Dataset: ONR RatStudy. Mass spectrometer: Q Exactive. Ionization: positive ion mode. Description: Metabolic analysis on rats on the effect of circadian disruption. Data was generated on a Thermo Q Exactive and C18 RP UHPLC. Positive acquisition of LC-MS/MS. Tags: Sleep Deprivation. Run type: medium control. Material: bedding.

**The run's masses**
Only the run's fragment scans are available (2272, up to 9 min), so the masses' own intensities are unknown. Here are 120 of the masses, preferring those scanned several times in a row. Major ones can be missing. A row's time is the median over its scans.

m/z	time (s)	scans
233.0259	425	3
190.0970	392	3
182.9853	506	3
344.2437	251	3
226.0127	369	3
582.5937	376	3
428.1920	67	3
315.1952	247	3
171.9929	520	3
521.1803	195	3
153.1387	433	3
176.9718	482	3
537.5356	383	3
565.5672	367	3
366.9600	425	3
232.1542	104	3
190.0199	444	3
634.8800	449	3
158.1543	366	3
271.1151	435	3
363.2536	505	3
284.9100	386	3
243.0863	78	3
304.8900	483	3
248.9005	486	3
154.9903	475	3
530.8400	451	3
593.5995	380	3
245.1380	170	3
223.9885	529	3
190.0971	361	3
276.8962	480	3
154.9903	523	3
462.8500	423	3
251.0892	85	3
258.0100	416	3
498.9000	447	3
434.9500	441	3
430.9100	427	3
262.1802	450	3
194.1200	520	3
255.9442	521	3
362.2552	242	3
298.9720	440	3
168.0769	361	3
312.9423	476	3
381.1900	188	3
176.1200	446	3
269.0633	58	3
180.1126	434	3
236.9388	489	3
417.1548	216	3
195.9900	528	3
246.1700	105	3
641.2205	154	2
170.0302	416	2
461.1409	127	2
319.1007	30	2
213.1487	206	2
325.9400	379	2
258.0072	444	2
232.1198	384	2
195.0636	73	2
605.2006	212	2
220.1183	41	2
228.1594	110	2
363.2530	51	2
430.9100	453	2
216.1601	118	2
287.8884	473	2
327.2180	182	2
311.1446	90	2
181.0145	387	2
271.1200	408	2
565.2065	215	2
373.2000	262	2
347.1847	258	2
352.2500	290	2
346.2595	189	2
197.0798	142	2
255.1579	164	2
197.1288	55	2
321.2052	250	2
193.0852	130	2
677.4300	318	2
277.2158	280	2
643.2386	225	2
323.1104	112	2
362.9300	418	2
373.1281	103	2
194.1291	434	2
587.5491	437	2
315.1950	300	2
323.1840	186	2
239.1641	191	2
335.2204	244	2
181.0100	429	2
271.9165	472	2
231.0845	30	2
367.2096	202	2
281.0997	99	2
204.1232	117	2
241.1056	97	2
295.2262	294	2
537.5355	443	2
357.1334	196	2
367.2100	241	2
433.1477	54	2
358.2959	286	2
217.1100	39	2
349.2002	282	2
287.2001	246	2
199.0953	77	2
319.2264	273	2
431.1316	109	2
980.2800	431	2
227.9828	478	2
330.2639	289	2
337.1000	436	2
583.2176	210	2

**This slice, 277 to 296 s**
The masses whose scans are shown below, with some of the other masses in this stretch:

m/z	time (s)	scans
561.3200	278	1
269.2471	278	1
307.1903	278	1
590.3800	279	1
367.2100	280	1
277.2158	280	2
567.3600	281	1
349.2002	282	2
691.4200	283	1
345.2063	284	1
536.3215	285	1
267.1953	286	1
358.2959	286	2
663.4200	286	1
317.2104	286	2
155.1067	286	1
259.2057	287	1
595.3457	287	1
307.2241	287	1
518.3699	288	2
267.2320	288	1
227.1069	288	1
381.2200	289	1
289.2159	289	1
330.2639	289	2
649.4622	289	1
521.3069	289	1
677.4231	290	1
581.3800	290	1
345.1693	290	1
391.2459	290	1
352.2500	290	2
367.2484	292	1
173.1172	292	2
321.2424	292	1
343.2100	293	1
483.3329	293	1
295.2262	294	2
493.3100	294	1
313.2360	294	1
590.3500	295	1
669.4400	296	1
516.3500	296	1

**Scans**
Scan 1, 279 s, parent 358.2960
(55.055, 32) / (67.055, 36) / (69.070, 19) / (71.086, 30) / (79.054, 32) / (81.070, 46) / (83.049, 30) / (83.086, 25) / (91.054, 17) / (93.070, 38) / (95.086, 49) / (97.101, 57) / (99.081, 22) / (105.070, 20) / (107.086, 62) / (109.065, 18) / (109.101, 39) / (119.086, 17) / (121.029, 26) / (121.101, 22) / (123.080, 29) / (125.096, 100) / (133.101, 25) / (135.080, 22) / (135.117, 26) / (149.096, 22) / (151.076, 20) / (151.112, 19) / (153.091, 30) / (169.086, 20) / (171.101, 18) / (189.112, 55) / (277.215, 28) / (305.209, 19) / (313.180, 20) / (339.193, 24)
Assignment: Candidate ion formulas, none certain: C20H40NO4+ 0.74. Assuming C20H40NO4+: fragment formulas: 277.215 C18H29O2+, 189.112 C9H17O4+, 171.101 C9H15O3+, 169.086 C9H13O3+, 153.091 C9H13O2+, 151.112 C10H15O+, 151.076 C9H11O2+, 149.096 C10H13O+, 135.117 C10H15+, 135.080 C9H11O+, 133.101 C10H13+, 125.096 C8H13O+, 123.080 C8H11O+, 121.101 C9H13+, 121.029 C7H5O2+, 119.086 C9H11+, 109.101 C8H13+, 109.065 C7H9O+, 107.086 C8H11+, 105.070 C8H9+, 99.081 C6H11O+, 97.101 C7H13+, 95.086 C7H11+, 93.070 C7H9+, 91.054 C7H7+, 83.086 C6H11+, 83.049 C5H7O+, 81.070 C6H9+, 79.054 C6H7+, 71.086 C5H11+, 69.070 C5H9+, 67.055 C5H7+, 55.055 C4H7+.

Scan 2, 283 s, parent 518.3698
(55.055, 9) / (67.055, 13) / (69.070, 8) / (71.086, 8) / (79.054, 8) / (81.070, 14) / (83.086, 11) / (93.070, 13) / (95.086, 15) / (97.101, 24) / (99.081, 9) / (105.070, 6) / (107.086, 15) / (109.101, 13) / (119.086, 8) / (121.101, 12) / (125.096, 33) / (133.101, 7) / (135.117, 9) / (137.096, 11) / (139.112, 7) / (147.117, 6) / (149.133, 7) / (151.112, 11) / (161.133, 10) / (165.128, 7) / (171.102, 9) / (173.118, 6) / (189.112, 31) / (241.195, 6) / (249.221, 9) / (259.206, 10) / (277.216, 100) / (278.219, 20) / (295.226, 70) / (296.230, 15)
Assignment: Likely formula C27H48O8 ([M+NH4]+, ion C27H52NO8+). Another ion of the same compound would help confirm this.
Fragment ions:
295.226 C18H31O3+
277.216 C18H29O2+
259.206 C18H27O+
249.221 C17H29O+
241.195 C18H25+
189.112 C9H17O4+
173.118 C9H17O3+
171.102 C9H15O3+
165.128 C11H17O+
161.133 C12H17+
151.112 C10H15O+
149.133 C11H17+
147.117 C11H15+
139.112 C9H15O+
137.096 C9H13O+
135.117 C10H15+
133.101 C10H13+
125.096 C8H13O+
121.101 C9H13+
119.086 C9H11+
109.101 C8H13+
107.086 C8H11+
105.070 C8H9+
99.081 C6H11O+
97.101 C7H13+
95.086 C7H11+
93.070 C7H9+
83.086 C6H11+
81.070 C6H9+
79.054 C6H7+
71.086 C5H11+
69.070 C5H9+
67.055 C5H7+
55.055 C4H7+

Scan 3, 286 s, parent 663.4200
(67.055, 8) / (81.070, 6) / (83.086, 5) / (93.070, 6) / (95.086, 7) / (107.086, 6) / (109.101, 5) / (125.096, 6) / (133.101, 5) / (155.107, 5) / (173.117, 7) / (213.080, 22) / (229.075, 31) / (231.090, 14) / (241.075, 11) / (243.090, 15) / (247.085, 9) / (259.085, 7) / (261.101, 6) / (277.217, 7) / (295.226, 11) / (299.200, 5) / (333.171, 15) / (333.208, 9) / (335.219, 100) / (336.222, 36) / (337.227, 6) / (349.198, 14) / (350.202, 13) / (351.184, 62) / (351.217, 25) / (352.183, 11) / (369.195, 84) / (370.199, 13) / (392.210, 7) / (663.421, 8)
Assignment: By mass alone: 133.101 C10H13+, 107.086 C8H11+, 95.086 C7H11+, 93.070 C7H9+, 81.070 C6H9+, 67.055 C5H7+.

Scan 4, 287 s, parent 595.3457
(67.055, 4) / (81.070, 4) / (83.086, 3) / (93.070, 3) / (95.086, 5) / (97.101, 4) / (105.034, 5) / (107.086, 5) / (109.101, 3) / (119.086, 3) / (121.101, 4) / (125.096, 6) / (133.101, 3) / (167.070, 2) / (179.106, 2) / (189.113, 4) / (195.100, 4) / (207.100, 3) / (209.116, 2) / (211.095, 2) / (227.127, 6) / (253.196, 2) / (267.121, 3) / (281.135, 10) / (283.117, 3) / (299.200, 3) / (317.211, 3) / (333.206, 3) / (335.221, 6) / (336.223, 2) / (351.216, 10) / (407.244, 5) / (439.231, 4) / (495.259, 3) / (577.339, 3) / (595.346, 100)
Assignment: Best ion formula, uncertain: C32H51O10+. A better scan would help confirm this.
Fragment ions:
595.346 C32H51O10+ (precursor)
577.339 C32H49O9+ (H2O lost)
495.259 C26H39O9+ (C6H12O lost)
439.231 C23H35O8+ (C9H16O2 lost)
407.244 C23H35O6+ (C9H16O4 lost)
351.216 C20H31O5+
335.221 C20H31O4+
333.206 C20H29O4+
317.211 C20H29O3+
299.200 C20H27O2+
283.117 C14H19O6+
253.196 C19H25+
227.127 C12H19O4+
189.113 C9H17O4+
179.106 C11H15O2+
167.070 C9H11O3+
133.101 C10H13+
125.096 C8H13O+
121.101 C9H13+
119.086 C9H11+
109.101 C8H13+
107.086 C8H11+
105.034 C7H5O+
97.101 C7H13+
95.086 C7H11+
93.070 C7H9+
83.086 C6H11+
81.070 C6H9+
67.055 C5H7+

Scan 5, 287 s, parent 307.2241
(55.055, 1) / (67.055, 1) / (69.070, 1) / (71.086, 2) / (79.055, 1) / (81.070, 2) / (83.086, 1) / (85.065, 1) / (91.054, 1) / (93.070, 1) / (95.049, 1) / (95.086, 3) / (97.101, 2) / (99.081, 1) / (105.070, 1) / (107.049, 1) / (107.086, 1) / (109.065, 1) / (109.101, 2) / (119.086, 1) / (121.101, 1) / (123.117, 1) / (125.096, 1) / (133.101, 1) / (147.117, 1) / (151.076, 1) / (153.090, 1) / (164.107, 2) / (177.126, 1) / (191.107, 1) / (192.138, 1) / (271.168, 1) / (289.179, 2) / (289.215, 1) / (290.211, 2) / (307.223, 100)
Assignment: Best ion formula, uncertain: C17H32NaO3+. Another ion of the same compound would help confirm this.
Fragment ions:
307.223 C17H32NaO3+ (precursor)
289.215 C17H30NaO2+ (H2O lost)
177.126 C10H18NaO+ (C7H14O2 lost)
153.090 C7H14NaO2+ (C10H18O lost)
147.117 C11H15+
133.101 C10H13+
125.096 C8H13O+ (C9H19NaO2 lost)
123.117 C9H15+ (C8H17NaO3 lost)
121.101 C9H13+
119.086 C9H11+
109.101 C8H13+ (C9H19NaO3 lost)
109.065 C7H9O+
107.086 C8H11+
107.049 C7H7O+
105.070 C8H9+
99.081 C6H11O+
97.101 C7H13+
95.086 C7H11+
95.049 C6H7O+
93.070 C7H9+
91.054 C7H7+
85.065 C5H9O+
83.086 C6H11+
81.070 C6H9+
79.055 C6H7+
71.086 C5H11+
69.070 C5H9+
67.055 C5H7+
55.055 C4H7+

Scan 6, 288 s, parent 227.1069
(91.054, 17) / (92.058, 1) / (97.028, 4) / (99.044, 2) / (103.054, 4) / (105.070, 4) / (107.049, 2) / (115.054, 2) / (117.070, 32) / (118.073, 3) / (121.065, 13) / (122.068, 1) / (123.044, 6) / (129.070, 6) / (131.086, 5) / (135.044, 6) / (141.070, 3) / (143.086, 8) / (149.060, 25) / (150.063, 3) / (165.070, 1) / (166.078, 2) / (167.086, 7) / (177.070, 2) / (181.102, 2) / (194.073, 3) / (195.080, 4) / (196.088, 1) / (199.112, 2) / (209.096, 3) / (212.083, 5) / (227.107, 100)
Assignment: The ion is C15H15O2+.
Fragment ions:
227.107 C15H15O2+ (precursor)
212.083 C14H12O2+•
209.096 C15H13O+ (H2O lost)
199.112 C14H15O+ (CO lost)
195.080 C14H11O+ (CH4O lost)
194.073 C14H10O+•
181.102 C14H13+ (CH2O2 lost)
177.070 C14H9+
167.086 C13H11+ (C2H4O2 lost)
165.070 C13H9+ (C2H6O2 lost)
149.060 C9H9O2+ (C6H6 lost)
143.086 C11H11+ (C4H4O2 lost)
141.070 C11H9+ (C4H6O2 lost)
135.044 C8H7O2+ (C7H8 lost)
131.086 C10H11+ (C5H4O2 lost)
129.070 C10H9+ (C5H6O2 lost)
123.044 C7H7O2+ (C8H8 lost)
121.065 C8H9O+ (C7H6O lost)
117.070 C9H9+ (C6H6O2 lost)
115.054 C9H7+ (C6H8O2 lost)
107.049 C7H7O+ (C8H8O lost)
105.070 C8H9+ (C7H6O2 lost)
103.054 C8H7+ (C7H8O2 lost)
99.044 C5H7O2+ (C10H8 lost)
97.028 C5H5O2+ (C10H10 lost)
91.054 C7H7+ (C8H8O2 lost)

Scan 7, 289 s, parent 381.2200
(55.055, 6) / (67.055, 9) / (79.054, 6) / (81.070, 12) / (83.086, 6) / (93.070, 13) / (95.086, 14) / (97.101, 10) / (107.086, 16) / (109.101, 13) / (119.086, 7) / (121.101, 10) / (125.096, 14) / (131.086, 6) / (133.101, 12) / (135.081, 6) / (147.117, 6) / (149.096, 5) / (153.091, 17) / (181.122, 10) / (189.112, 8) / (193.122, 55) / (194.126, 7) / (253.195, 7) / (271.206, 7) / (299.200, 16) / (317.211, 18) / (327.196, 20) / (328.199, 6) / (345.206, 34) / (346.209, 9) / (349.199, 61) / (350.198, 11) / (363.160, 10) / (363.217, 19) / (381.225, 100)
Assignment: By mass alone: 147.117 C11H15+, 133.101 C10H13+, 131.086 C10H11+, 121.101 C9H13+, 119.086 C9H11+, 109.101 C8H13+, 107.086 C8H11+, 97.101 C7H13+, 95.086 C7H11+, 93.070 C7H9+, 83.086 C6H11+, 81.070 C6H9+, 79.054 C6H7+, 67.055 C5H7+, 55.055 C4H7+.

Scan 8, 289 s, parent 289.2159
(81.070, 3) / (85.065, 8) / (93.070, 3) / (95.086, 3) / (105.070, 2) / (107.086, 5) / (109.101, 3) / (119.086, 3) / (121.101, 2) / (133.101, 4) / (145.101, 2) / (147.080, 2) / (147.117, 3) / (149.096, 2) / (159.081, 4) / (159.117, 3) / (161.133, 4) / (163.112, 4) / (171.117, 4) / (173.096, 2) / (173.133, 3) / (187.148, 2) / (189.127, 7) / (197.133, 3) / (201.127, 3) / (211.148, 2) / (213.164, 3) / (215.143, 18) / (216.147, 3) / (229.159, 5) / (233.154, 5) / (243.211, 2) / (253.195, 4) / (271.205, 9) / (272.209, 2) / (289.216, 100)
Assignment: The ion is C19H29O2+.
Fragment ions:
289.216 C19H29O2+ (precursor)
271.205 C19H27O+ (H2O lost)
253.195 C19H25+ (2 H2O lost)
243.211 C18H27+ (CH2O2 lost)
233.154 C15H21O2+ (C4H8 lost)
229.159 C16H21O+ (C3H8O lost)
215.143 C15H19O+ (C4H10O lost)
213.164 C16H21+ (C3H8O2 lost)
211.148 C16H19+
201.127 C14H17O+ (C5H12O lost)
189.127 C13H17O+ (C6H12O lost)
187.148 C14H19+ (C5H10O2 lost)
173.133 C13H17+ (C6H12O2 lost)
173.096 C12H13O+ (C7H16O lost)
171.117 C13H15+ (C6H14O2 lost)
163.112 C11H15O+ (C8H14O lost)
161.133 C12H17+ (C7H12O2 lost)
159.117 C12H15+ (C7H14O2 lost)
159.081 C11H11O+ (C8H18O lost)
149.096 C10H13O+ (C9H16O lost)
147.117 C11H15+ (C8H14O2 lost)
147.080 C10H11O+ (C9H18O lost)
145.101 C11H13+ (C8H16O2 lost)
133.101 C10H13+ (C9H16O2 lost)
121.101 C9H13+ (C10H16O2 lost)
119.086 C9H11+ (C10H18O2 lost)
109.101 C8H13+ (C11H16O2 lost)
107.086 C8H11+ (C11H18O2 lost)
105.070 C8H9+ (C11H20O2 lost)
95.086 C7H11+ (C12H18O2 lost)
93.070 C7H9+ (C12H20O2 lost)
85.065 C5H9O+
81.070 C6H9+

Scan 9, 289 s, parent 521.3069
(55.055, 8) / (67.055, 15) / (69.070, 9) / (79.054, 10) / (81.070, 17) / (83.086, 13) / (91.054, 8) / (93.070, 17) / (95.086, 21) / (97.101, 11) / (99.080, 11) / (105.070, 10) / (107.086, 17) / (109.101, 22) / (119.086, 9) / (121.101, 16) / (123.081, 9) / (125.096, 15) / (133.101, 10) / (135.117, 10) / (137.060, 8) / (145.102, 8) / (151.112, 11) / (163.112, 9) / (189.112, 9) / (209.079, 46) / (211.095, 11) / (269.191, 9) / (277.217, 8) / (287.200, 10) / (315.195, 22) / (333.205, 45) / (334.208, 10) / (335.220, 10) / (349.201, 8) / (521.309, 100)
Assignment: By mass alone: 145.102 C11H13+, 135.117 C10H15+, 133.101 C10H13+, 121.101 C9H13+, 119.086 C9H11+, 109.101 C8H13+, 107.086 C8H11+, 105.070 C8H9+, 97.101 C7H13+, 95.086 C7H11+, 93.070 C7H9+, 91.054 C7H7+, 83.086 C6H11+, 81.070 C6H9+, 79.054 C6H7+, 69.070 C5H9+, 67.055 C5H7+, 55.055 C4H7+. Possible markers: 91.054 (benzyl or tropylium).

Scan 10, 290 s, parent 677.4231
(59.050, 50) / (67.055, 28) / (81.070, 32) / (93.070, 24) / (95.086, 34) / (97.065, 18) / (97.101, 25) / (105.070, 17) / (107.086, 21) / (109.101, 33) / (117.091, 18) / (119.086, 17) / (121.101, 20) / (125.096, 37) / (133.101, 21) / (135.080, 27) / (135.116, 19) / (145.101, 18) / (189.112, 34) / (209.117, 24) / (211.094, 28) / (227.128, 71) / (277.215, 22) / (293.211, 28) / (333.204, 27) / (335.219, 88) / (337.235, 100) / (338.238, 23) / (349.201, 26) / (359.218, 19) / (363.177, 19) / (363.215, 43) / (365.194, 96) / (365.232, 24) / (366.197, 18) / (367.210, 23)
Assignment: Candidate ion formulas, none certain: C36H62NaO10+ 0.13. By mass alone: 145.101 C11H13+, 135.116 C10H15+, 133.101 C10H13+, 121.101 C9H13+, 119.086 C9H11+, 109.101 C8H13+, 107.086 C8H11+, 105.070 C8H9+, 97.101 C7H13+, 95.086 C7H11+, 93.070 C7H9+, 81.070 C6H9+, 67.055 C5H7+, 59.050 C3H7O+.

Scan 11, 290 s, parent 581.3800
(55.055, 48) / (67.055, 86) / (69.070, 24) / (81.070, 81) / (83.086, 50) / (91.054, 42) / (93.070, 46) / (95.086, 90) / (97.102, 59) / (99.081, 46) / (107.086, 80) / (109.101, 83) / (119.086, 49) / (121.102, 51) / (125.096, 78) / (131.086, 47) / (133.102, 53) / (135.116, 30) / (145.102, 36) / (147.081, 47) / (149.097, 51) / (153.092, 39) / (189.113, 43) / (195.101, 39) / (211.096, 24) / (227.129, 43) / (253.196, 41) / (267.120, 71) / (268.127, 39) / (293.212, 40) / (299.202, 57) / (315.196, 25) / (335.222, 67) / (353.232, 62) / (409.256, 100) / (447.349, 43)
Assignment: Candidate ion formulas, none certain: C31H53N2O8+ 0.13. By mass alone: 149.097 C10H13O+, 145.102 C11H13+, 135.116 C10H15+, 133.102 C10H13+, 131.086 C10H11+, 125.096 C8H13O+, 121.102 C9H13+, 119.086 C9H11+, 109.101 C8H13+, 107.086 C8H11+, 99.081 C6H11O+, 97.102 C7H13+, 95.086 C7H11+, 93.070 C7H9+, 91.054 C7H7+, 83.086 C6H11+, 81.070 C6H9+, 69.070 C5H9+, 67.055 C5H7+, 55.055 C4H7+. Possible markers: 91.054 (benzyl or tropylium).

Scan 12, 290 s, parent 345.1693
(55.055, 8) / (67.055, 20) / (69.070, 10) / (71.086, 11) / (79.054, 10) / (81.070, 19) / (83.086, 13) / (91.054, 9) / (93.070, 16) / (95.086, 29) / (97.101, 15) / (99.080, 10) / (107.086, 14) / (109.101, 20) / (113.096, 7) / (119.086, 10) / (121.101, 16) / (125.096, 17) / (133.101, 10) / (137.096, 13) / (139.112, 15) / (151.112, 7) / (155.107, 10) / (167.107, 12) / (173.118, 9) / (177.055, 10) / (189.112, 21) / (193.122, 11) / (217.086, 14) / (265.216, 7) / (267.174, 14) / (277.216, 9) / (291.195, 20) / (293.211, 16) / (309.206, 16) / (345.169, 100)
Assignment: Best ion formula, uncertain: C20H25O5+.
Fragment ions:
345.169 C20H25O5+ (precursor)
267.174 C19H23O+ (CH2O4 lost)
217.086 C13H13O3+ (C7H12O2 lost)
193.122 C12H17O2+ (C8H8O3 lost)
189.112 C9H17O4+ (C11H8O lost)
177.055 C10H9O3+ (C10H16O2 lost)
173.118 C9H17O3+ (C11H8O2 lost)
167.107 C10H15O2+ (C10H10O3 lost)
155.107 C9H15O2+ (C11H10O3 lost)
151.112 C10H15O+ (C10H10O4 lost)
139.112 C9H15O+
137.096 C9H13O+
133.101 C10H13+
125.096 C8H13O+
121.101 C9H13+
119.086 C9H11+
113.096 C7H13O+
109.101 C8H13+
107.086 C8H11+
99.080 C6H11O+
97.101 C7H13+
95.086 C7H11+
93.070 C7H9+
91.054 C7H7+
83.086 C6H11+
81.070 C6H9+
79.054 C6H7+
71.086 C5H11+
69.070 C5H9+
67.055 C5H7+
55.055 C4H7+

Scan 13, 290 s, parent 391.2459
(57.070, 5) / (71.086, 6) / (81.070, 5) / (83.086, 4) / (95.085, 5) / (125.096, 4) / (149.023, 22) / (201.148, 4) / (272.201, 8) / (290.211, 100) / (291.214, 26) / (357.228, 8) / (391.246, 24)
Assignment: Best ion formula, uncertain: C23H35O5+. A better scan would help confirm this.

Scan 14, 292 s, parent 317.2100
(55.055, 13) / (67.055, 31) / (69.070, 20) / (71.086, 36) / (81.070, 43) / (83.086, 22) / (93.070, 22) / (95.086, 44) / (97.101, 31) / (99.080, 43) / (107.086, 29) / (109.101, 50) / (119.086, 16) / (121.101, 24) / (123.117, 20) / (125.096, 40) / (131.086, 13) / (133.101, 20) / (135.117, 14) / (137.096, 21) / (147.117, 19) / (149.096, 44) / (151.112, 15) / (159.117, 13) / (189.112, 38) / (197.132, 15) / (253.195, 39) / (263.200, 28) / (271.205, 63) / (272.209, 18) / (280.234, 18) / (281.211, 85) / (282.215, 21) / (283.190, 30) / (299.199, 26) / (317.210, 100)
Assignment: Likely formula C20H28O3 ([M+H]+, ion C20H29O3+).
Fragment ions:
317.210 C20H29O3+ (precursor)
299.199 C20H27O2+ (H2O lost)
271.205 C19H27O+ (CH2O2 lost)
263.200 C17H27O2+ (C3H2O lost)
253.195 C19H25+ (CH2O2 + H2O lost)
197.132 C15H17+ (C5H12O3 lost)
159.117 C12H15+ (C8H14O3 lost)
151.112 C10H15O+ (C10H14O2 lost)
149.096 C10H13O+ (C10H16O2 lost)
147.117 C11H15+ (C9H14O3 lost)
137.096 C9H13O+ (C11H16O2 lost)
135.117 C10H15+ (C10H14O3 lost)
133.101 C10H13+ (C10H16O3 lost)
131.086 C10H11+ (C10H18O3 lost)
125.096 C8H13O+ (C12H16O2 lost)
123.117 C9H15+ (C11H14O3 lost)
121.101 C9H13+ (C11H16O3 lost)
119.086 C9H11+ (C11H18O3 lost)
109.101 C8H13+
107.086 C8H11+
99.080 C6H11O+
97.101 C7H13+
95.086 C7H11+
93.070 C7H9+
83.086 C6H11+
81.070 C6H9+
71.086 C5H11+
69.070 C5H9+
67.055 C5H7+
55.055 C4H7+
Chance of each structure for C20H28O3 [M+H]+:
CC(C)c1ccc2c(c1)C(O)CC1C(C)(C(=O)O)CCCC21C (0.07)
C=CC1(C)CC2CCC3C(C)(C(=O)O)CCCC3(C)C2=CC1=O (0.05)
other (0.88)

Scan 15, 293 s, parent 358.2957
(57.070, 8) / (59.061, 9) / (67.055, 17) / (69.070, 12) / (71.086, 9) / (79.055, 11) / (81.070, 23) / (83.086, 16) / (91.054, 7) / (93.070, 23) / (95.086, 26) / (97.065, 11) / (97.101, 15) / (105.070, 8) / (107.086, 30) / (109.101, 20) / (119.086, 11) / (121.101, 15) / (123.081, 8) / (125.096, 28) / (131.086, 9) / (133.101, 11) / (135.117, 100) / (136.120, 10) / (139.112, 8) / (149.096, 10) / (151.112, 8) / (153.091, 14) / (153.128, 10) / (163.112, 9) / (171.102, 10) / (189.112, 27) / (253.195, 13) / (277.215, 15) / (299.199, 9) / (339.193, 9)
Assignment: Likely formula C20H36O4 ([M+NH4]+, ion C20H40NO4+). A better scan would help confirm this.
Fragment ions:
277.215 C18H29O2+
189.112 C9H17O4+ (C11H23N lost)
171.102 C9H15O3+ (C11H25NO lost)
163.112 C11H15O+
153.128 C10H17O+
153.091 C9H13O2+
151.112 C10H15O+
149.096 C10H13O+
139.112 C9H15O+
135.117 C10H15+
133.101 C10H13+
131.086 C10H11+
125.096 C8H13O+
123.081 C8H11O+
121.101 C9H13+
119.086 C9H11+
109.101 C8H13+
107.086 C8H11+
105.070 C8H9+
97.101 C7H13+
97.065 C6H9O+
95.086 C7H11+
93.070 C7H9+
91.054 C7H7+
83.086 C6H11+
81.070 C6H9+
79.055 C6H7+
71.086 C5H11+
69.070 C5H9+
67.055 C5H7+
57.070 C4H9+

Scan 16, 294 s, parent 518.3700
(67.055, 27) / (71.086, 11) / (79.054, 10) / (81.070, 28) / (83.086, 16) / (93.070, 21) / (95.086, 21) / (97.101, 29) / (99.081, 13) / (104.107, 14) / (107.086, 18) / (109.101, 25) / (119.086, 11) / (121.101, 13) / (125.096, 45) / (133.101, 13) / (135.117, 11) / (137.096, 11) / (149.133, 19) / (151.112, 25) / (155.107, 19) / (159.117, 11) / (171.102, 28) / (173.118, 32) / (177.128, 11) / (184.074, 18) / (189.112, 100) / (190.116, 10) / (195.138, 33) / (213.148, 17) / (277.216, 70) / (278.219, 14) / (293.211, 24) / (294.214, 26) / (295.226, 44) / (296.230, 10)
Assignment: Candidate ion formulas, none certain: C27H52NO8+ 0.30. By mass alone: 159.117 C12H15+, 149.133 C11H17+, 135.117 C10H15+, 133.101 C10H13+, 121.101 C9H13+, 119.086 C9H11+, 109.101 C8H13+, 107.086 C8H11+, 104.107 C5H14NO+, 97.101 C7H13+, 95.086 C7H11+, 93.070 C7H9+, 83.086 C6H11+, 81.070 C6H9+, 79.054 C6H7+, 71.086 C5H11+, 67.055 C5H7+.

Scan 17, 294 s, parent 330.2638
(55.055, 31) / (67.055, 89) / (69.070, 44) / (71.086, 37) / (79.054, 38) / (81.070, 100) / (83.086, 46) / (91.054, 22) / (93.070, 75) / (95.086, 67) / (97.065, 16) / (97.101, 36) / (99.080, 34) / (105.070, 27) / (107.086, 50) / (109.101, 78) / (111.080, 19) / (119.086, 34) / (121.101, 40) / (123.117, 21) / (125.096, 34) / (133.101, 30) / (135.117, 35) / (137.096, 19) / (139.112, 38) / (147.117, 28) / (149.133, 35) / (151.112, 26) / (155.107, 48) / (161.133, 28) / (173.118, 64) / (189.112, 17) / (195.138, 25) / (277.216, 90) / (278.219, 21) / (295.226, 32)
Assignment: Likely formula C18H32O4 ([M+NH4]+, ion C18H36NO4+).
Fragment ions:
295.226 C18H31O3+ (H2O + NH3 lost)
277.216 C18H29O2+ (2 H2O + NH3 lost)
189.112 C9H17O4+ (C9H19N lost)
173.118 C9H17O3+ (C9H19NO lost)
161.133 C12H17+
155.107 C9H15O2+ (C9H21NO2 lost)
151.112 C10H15O+
149.133 C11H17+
147.117 C11H15+
139.112 C9H15O+ (C9H21NO3 lost)
137.096 C9H13O+
135.117 C10H15+
133.101 C10H13+
125.096 C8H13O+
123.117 C9H15+
121.101 C9H13+
119.086 C9H11+
111.080 C7H11O+
109.101 C8H13+
107.086 C8H11+
105.070 C8H9+
99.080 C6H11O+
97.101 C7H13+
97.065 C6H9O+
95.086 C7H11+
93.070 C7H9+
91.054 C7H7+
83.086 C6H11+
81.070 C6H9+
79.054 C6H7+
71.086 C5H11+
69.070 C5H9+
67.055 C5H7+
55.055 C4H7+

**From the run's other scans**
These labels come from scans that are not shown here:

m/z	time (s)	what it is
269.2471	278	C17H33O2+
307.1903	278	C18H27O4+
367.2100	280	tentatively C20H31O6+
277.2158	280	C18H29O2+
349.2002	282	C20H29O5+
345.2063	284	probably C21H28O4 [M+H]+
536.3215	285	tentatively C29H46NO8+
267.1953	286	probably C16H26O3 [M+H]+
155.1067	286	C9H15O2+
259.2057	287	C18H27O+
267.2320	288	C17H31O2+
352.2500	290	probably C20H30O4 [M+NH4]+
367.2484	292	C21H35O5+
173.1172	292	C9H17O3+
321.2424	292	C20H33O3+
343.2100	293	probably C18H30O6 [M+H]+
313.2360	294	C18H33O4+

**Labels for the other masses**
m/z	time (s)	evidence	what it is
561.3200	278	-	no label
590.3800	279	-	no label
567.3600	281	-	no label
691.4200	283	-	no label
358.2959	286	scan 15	probably C20H36O4 [M+NH4]+
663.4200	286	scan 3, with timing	probably [2M+K]+ of the molecule that gives 330.2639 (C18H32O4)
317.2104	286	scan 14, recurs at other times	probably C20H28O3 [M+H]+ (perhaps background, or a peak's tail)
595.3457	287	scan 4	tentatively C32H51O10+
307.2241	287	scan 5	tentatively C17H32NaO3+
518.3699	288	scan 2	probably C27H48O8 [M+NH4]+
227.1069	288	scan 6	C15H15O2+
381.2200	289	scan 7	no label
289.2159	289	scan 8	C19H29O2+
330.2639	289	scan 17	probably C18H32O4 [M+NH4]+
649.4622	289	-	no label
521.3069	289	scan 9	no label
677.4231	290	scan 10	no label
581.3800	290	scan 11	no label
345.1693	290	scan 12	tentatively C20H25O5+
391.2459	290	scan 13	tentatively C23H35O5+
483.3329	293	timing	probably [M+H-H2O]+ of the molecule that gives 518.3699 (C27H48O8)
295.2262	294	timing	probably [M+H-H2O]+ of the molecule that gives 330.2639 (C18H32O4)
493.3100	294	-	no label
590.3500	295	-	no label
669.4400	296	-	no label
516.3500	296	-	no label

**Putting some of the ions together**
- At 288 s, 2 masses probably come from one molecule, C27H48O8: 518.3699 [M+NH4]+ and 483.3329 [M+H-H2O]+.
- At 289 s, 3 masses probably come from one molecule, C18H32O4: 330.2639 [M+NH4]+, 295.2262 [M+H-H2O]+ and 663.4200 [2M+K]+.